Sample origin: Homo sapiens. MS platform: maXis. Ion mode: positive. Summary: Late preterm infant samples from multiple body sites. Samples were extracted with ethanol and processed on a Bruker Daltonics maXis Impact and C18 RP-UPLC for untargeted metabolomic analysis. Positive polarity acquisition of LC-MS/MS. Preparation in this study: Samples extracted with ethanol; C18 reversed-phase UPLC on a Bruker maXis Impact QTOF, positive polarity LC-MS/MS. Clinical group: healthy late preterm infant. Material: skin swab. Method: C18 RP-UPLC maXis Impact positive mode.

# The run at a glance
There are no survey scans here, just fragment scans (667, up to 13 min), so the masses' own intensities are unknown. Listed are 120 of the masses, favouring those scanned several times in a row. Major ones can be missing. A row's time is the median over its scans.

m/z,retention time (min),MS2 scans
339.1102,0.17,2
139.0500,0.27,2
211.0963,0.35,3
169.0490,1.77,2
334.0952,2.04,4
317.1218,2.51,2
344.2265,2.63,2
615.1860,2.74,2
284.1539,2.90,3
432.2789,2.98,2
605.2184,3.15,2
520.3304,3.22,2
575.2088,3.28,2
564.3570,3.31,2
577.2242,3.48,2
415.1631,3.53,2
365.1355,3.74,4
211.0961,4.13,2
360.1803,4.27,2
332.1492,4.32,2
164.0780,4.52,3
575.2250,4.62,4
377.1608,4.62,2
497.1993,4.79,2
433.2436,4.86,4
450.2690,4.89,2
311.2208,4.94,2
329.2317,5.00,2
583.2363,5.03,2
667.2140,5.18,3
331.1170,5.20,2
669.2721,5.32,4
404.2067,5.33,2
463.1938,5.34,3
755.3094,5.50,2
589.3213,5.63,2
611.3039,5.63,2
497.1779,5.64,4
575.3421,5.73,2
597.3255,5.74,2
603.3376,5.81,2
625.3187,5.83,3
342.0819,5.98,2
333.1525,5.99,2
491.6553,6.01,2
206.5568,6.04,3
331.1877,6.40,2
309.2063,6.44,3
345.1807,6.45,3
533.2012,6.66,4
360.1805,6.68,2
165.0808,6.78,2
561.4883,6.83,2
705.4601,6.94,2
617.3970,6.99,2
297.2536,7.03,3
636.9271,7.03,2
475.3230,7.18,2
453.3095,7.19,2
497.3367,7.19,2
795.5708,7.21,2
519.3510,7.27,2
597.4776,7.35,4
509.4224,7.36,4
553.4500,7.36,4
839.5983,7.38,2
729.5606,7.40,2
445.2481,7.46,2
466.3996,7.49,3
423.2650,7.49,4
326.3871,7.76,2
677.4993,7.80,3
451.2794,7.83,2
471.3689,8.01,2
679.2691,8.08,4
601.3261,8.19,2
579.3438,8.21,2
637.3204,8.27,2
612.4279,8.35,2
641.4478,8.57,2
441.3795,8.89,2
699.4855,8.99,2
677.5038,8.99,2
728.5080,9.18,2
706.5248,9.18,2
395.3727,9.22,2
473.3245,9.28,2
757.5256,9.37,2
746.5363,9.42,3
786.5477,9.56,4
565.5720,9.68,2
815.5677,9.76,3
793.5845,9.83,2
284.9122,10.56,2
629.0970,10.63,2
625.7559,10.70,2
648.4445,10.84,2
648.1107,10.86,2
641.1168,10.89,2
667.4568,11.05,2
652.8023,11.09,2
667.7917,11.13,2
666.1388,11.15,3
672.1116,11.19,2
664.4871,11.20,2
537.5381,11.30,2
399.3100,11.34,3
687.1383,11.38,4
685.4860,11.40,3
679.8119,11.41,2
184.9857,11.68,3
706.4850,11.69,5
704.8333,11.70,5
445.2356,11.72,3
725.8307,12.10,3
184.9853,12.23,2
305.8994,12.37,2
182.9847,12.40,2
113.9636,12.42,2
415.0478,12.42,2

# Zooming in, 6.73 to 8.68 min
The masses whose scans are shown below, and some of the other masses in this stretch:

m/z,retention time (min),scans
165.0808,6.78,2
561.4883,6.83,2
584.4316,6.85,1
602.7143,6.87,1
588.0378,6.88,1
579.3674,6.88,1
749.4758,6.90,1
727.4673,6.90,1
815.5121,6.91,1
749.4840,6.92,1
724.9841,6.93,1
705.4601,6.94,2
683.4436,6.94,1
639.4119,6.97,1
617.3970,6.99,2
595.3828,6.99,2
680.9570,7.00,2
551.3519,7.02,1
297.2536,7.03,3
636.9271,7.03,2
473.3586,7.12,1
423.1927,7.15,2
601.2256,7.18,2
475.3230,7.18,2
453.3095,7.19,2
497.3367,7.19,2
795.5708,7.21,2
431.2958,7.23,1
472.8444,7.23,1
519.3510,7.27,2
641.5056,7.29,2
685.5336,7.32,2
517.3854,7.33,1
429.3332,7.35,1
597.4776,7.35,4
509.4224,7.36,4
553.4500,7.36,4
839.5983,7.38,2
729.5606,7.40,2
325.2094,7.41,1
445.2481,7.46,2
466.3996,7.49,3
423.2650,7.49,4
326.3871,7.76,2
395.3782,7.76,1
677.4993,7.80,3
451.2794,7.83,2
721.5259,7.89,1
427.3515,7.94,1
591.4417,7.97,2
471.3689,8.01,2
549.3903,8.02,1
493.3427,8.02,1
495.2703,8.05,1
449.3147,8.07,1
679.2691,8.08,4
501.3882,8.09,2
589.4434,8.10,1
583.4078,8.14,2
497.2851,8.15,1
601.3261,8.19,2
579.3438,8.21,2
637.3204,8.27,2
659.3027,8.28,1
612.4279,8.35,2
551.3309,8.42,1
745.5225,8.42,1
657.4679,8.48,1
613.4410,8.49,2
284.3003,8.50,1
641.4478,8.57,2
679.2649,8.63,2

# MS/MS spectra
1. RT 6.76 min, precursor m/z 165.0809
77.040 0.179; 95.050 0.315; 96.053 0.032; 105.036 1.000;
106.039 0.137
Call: Tentative composition C10H11O2+. The selected precursor is its M+2 isotope peak.

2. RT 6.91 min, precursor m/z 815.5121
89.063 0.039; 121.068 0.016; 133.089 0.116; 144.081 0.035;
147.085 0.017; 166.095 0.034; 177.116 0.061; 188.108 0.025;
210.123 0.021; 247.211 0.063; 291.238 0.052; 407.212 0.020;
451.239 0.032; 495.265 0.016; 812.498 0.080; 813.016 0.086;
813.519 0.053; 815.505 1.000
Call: No confident match or formula.

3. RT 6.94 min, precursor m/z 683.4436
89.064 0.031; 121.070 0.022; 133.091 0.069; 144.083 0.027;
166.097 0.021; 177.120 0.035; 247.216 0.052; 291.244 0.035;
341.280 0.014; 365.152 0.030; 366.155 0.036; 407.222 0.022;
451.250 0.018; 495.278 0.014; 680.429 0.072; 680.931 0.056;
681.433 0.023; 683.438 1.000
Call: Tentative composition C35H64NaO11+. A better scan would help confirm this.

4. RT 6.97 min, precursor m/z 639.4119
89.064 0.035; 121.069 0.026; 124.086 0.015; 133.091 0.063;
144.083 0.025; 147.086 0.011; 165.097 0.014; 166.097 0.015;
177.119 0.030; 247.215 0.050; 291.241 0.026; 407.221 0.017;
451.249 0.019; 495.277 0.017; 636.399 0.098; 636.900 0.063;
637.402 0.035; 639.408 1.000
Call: Tentative composition C33H60NaO10+. A better scan would help confirm this.

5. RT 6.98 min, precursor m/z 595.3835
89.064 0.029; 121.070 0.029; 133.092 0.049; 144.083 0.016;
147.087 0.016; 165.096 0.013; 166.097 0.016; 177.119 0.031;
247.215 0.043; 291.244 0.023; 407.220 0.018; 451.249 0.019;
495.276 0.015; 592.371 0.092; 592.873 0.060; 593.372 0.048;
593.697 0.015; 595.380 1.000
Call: Tentative composition C31H56NaO9+. A better scan would help confirm this.

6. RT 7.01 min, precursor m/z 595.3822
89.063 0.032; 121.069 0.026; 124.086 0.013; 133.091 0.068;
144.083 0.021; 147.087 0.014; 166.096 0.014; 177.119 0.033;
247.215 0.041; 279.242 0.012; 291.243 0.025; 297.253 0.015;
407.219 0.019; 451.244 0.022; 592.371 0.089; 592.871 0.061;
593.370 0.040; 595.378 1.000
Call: Tentative composition C31H56NaO9+. A better scan would help confirm this.

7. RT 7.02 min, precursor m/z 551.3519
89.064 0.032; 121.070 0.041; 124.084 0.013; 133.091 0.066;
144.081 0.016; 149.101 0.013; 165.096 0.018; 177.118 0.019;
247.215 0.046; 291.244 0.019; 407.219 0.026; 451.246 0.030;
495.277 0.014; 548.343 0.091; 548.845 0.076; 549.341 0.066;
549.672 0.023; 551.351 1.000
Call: Tentative composition C29H52NaO8+. Another ion of the same compound would help confirm this.

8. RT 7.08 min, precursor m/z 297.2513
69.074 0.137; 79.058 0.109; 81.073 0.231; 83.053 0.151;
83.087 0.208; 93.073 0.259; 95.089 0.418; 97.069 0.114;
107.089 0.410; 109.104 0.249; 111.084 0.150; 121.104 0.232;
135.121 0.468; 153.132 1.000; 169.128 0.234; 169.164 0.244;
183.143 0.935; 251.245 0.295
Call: Losses from the precursor: CH2O2 to 251.245. By mass alone: 83.087 C6H11+.

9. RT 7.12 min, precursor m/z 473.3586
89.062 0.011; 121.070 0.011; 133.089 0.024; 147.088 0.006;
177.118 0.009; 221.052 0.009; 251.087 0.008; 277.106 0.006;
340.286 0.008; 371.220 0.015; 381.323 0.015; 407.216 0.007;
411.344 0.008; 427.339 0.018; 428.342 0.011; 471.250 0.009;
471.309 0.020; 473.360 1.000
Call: Tentative composition C30H49O4+. A better scan would help confirm this.

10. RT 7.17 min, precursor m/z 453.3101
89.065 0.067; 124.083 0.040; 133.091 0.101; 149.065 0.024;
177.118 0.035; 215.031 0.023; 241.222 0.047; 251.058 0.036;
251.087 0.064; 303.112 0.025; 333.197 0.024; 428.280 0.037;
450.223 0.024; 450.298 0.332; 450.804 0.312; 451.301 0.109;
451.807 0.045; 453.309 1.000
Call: Tentative composition C22H45O9+. This spectrum alone may not be enough to confirm it.

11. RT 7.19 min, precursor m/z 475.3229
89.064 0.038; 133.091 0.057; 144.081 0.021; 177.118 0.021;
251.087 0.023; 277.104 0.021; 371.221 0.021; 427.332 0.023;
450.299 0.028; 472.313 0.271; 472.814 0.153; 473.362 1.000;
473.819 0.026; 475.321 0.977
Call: Tentative composition C27H43N2O5+. This spectrum alone may not be enough to confirm it. Some main peaks are unassigned, so the spectrum may be mixed.

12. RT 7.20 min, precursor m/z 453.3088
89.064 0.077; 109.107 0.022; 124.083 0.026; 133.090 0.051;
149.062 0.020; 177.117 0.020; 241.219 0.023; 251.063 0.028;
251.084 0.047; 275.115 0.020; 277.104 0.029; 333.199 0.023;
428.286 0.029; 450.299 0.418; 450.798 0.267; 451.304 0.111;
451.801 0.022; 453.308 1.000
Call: Tentative composition C22H45O9+. This spectrum alone may not be enough to confirm it.

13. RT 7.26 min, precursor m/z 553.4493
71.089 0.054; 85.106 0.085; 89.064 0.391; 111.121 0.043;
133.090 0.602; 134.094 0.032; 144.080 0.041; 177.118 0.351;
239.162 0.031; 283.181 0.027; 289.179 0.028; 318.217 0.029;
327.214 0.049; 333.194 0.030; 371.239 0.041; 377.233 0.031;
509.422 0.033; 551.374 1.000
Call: Tentative composition C28H61N2O8+. Another ion of the same compound would help confirm this. Some main peaks are unassigned, so the spectrum may be mixed.

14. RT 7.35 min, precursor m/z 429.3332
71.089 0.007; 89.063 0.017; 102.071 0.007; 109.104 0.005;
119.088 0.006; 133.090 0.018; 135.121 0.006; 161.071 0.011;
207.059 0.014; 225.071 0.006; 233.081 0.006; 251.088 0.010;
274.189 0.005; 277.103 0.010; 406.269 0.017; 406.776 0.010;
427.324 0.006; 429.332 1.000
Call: Tentative composition C23H45N2O5+. Another ion of the same compound would help confirm this.

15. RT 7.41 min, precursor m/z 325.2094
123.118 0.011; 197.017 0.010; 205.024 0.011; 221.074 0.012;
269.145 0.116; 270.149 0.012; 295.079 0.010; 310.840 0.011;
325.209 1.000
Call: Losses from the precursor: C4H8 to 269.145. By mass alone: 123.118 C9H15+.

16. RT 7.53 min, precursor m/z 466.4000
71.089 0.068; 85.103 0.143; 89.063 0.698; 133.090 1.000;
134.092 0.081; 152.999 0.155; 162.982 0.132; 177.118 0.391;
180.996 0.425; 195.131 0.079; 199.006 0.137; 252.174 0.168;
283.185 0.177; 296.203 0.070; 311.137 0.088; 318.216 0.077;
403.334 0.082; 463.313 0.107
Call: By mass alone: 85.103 C6H13+.

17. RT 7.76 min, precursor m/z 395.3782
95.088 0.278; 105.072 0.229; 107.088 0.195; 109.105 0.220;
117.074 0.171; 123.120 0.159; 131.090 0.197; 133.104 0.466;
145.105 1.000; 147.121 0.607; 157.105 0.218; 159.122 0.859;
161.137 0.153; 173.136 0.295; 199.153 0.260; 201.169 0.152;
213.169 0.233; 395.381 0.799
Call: Unknown.

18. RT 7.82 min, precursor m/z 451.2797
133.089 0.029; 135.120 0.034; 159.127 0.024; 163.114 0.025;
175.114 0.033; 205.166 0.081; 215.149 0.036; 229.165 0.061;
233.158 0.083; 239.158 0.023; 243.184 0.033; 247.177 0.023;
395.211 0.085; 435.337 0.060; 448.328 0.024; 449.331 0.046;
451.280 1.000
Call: Tentative composition C27H40NaO4+. Another ion of the same compound would help confirm this.

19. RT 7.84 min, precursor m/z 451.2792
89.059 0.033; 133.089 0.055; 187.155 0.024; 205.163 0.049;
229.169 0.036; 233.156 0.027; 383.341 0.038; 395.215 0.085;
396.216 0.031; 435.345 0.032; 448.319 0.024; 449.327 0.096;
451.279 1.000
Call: Tentative composition C27H40NaO4+. Another ion of the same compound would help confirm this.

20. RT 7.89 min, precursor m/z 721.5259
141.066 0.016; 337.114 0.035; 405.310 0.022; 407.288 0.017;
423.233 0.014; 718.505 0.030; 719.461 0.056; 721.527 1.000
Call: Ion formula C40H74NaO9+; adduct and structure open. Another ion of the same compound would help confirm this.

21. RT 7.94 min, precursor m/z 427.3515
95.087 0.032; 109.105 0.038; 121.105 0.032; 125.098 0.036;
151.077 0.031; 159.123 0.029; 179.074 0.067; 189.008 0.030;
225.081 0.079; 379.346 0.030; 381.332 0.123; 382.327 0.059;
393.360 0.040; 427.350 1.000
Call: Losses from the precursor: CH3NO to 382.327, CH4S to 379.346. By mass alone: 95.087 C7H11+.

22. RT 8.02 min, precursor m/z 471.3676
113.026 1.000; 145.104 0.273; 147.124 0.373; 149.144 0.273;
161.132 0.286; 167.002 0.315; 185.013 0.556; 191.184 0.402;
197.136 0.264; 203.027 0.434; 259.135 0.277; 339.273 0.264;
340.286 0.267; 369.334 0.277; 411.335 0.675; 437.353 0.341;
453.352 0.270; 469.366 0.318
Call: Tentative composition C27H51O6+. A better scan would help confirm this.

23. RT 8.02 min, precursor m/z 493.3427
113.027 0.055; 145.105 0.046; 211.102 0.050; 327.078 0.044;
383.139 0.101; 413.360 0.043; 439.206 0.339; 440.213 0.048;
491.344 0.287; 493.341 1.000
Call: Tentative composition C29H46N2NaO3+. Another ion of the same compound would help confirm this.

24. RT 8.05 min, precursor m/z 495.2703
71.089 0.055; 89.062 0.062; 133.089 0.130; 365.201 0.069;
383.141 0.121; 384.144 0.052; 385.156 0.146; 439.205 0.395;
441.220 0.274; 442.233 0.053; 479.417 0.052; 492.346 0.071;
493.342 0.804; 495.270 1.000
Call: Tentative composition C30H40O4P+. A better scan would help confirm this.
Fragment ions:
383.141 = C22H24O4P+ loss of C8H16
385.156 = C22H26O4P+ loss of C8H14
439.205 = C26H32O4P+ loss of C4H8
441.220 = C26H34O4P+ loss of C4H6
495.270 = precursor
Possible structures for C30H39O4P [M+H]+ (probability):
0.29 tris(4-tert-butylphenyl) phosphate, CC(C)(C)c1ccc(OP(=O)(Oc2ccc(C(C)(C)C)cc2)Oc2ccc(C(C)(C)C)cc2)cc1
0.09 tris[4-(2-methylpropyl)phenyl] phosphate, CC(C)Cc1ccc(OP(=O)(Oc2ccc(CC(C)C)cc2)Oc2ccc(CC(C)C)cc2)cc1
0.62 not listed

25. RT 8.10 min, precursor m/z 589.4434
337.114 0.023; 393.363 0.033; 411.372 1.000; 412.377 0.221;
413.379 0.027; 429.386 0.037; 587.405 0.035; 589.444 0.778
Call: Tentative formulas, best first: C31H61N2O8+ 0.09.

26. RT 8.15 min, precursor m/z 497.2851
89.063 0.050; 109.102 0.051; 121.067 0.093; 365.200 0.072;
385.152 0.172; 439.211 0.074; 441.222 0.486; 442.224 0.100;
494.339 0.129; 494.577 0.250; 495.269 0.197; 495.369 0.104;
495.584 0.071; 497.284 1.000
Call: Ion formula C28H43NaO4P+; adduct and structure open. Another ion of the same compound would help confirm this.

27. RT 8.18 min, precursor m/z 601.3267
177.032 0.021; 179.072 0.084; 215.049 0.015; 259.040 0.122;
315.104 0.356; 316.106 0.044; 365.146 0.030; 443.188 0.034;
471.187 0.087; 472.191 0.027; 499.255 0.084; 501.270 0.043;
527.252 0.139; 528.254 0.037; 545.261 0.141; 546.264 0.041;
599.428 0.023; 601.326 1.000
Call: Tentative formulas, best first: C30H49O12+ 0.08. Losses from the precursor: C4H8 to 545.261.

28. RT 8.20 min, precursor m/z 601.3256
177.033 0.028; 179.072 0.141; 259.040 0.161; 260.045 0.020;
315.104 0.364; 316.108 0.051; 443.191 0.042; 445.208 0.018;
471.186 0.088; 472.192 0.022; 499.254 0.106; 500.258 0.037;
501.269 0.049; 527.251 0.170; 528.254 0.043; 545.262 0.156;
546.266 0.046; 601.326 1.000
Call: Tentative formulas, best first: C30H49O12+ 0.10. Losses from the precursor: C4H8 to 545.262.

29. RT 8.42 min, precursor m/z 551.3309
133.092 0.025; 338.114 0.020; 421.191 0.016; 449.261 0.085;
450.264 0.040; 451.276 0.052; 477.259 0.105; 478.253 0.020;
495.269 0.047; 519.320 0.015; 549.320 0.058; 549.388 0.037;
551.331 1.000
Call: Tentative composition C33H44FN2O4+. A better scan would help confirm this.
Fragment ions:
421.191 = C25H26FN2O3+ loss of C8H18O
477.259 = C29H34FN2O3+ loss of C4H10O
495.269 = C29H36FN2O4+ loss of C4H8
519.320 = C32H43N2O4+ loss of CHF
551.331 = precursor
Possible structures for C33H43FN2O4 [M+H]+ (probability):
0.27 Cc1nc2c(cc(C3CCC(C)(C)CC3)n2C)c(-c2cc(F)c3c(c2C)CCCO3)c1C(OC(C)(C)C)C(=O)O
0.73 not listed

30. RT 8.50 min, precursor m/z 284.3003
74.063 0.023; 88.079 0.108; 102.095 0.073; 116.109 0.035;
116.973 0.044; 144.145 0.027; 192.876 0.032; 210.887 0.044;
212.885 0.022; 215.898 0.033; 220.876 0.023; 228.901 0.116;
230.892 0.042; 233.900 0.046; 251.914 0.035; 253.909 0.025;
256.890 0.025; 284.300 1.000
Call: Reads as inorganic or metal-containing ion. A better scan would help confirm this.

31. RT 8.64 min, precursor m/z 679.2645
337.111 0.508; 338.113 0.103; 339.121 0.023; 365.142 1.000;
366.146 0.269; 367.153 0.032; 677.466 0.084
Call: Tentative formulas, best first: C33H43O15+ 0.21.

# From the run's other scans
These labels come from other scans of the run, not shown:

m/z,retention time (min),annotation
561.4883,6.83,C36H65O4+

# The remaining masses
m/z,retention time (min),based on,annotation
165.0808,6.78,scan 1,perhaps an isotope peak of C10H11O2+
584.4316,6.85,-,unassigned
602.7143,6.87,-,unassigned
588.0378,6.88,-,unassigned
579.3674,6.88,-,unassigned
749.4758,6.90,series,"probably an ethoxylated polymer, in a series 44.026 Da apart in neutral mass"
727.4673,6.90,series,"probably an ethoxylated polymer, in a series 44.026 Da apart in neutral mass"
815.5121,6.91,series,"probably an ethoxylated polymer, in a series 44.026 Da apart in neutral mass"
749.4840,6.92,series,"probably an ethoxylated polymer, in a series 44.026 Da apart in neutral mass"
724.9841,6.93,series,"probably an ethoxylated polymer, in a series 44.026 Da apart in neutral mass"
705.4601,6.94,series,"probably an ethoxylated polymer, in a series 44.026 Da apart in neutral mass"
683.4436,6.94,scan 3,"tentatively C35H64NaO11+, in a PEG-type series, so probably a contaminant"
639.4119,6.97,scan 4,tentatively C33H60NaO10+
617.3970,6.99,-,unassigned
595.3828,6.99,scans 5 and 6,tentatively C31H56NaO9+
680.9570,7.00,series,"probably an ethoxylated polymer, in a series 44.026 Da apart in neutral mass"
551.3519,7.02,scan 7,tentatively C29H52NaO8+
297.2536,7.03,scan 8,unassigned
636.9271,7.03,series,"probably an ethoxylated polymer, in a series 44.026 Da apart in neutral mass"
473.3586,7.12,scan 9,tentatively C30H49O4+
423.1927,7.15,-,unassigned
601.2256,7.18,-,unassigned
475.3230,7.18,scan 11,tentatively C27H43N2O5+ (the spectrum may be mixed)
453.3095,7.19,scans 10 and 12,"tentatively C22H45O9+, in a PEG-type series, so probably a contaminant"
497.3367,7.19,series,"probably an ethoxylated polymer, in a series 44.026 Da apart in neutral mass"
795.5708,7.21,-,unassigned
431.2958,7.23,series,"probably an ethoxylated polymer, in a series 44.026 Da apart in neutral mass"
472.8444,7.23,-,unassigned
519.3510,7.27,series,"probably an ethoxylated polymer, in a series 44.026 Da apart in neutral mass"
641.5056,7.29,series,"probably an ethoxylated polymer, in a series 44.026 Da apart in neutral mass"
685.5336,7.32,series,"probably an ethoxylated polymer, in a series 44.026 Da apart in neutral mass"
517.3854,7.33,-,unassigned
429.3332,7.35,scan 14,tentatively C23H45N2O5+
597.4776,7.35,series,"probably an ethoxylated polymer, in a series 44.026 Da apart in neutral mass"
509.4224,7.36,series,"probably an ethoxylated polymer, in a series 44.026 Da apart in neutral mass"
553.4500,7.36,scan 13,tentatively C28H61N2O8+ (the spectrum may be mixed)
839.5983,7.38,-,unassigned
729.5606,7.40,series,"probably an ethoxylated polymer, in a series 44.026 Da apart in neutral mass"
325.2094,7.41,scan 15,unassigned
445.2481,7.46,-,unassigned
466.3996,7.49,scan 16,unassigned
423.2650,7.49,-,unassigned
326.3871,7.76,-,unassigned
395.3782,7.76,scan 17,unassigned
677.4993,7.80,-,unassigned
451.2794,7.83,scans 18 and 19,tentatively C27H40NaO4+
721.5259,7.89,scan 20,probably C40H74NaO9+
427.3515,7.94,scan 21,unassigned
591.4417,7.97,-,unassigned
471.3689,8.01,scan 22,tentatively C27H51O6+
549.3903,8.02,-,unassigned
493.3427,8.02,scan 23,tentatively C29H46N2NaO3+
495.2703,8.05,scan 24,tentatively C30H40O4P+
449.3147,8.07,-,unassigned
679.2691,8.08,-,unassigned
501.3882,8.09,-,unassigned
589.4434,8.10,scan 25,unassigned
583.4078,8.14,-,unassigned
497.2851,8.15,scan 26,probably C28H43NaO4P+
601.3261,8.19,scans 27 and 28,unassigned
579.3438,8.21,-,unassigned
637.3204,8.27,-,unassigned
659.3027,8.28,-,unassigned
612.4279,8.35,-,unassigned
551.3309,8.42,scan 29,tentatively C33H44FN2O4+
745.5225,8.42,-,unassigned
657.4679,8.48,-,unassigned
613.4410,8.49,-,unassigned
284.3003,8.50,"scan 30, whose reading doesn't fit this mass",unassigned
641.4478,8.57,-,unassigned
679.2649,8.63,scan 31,unassigned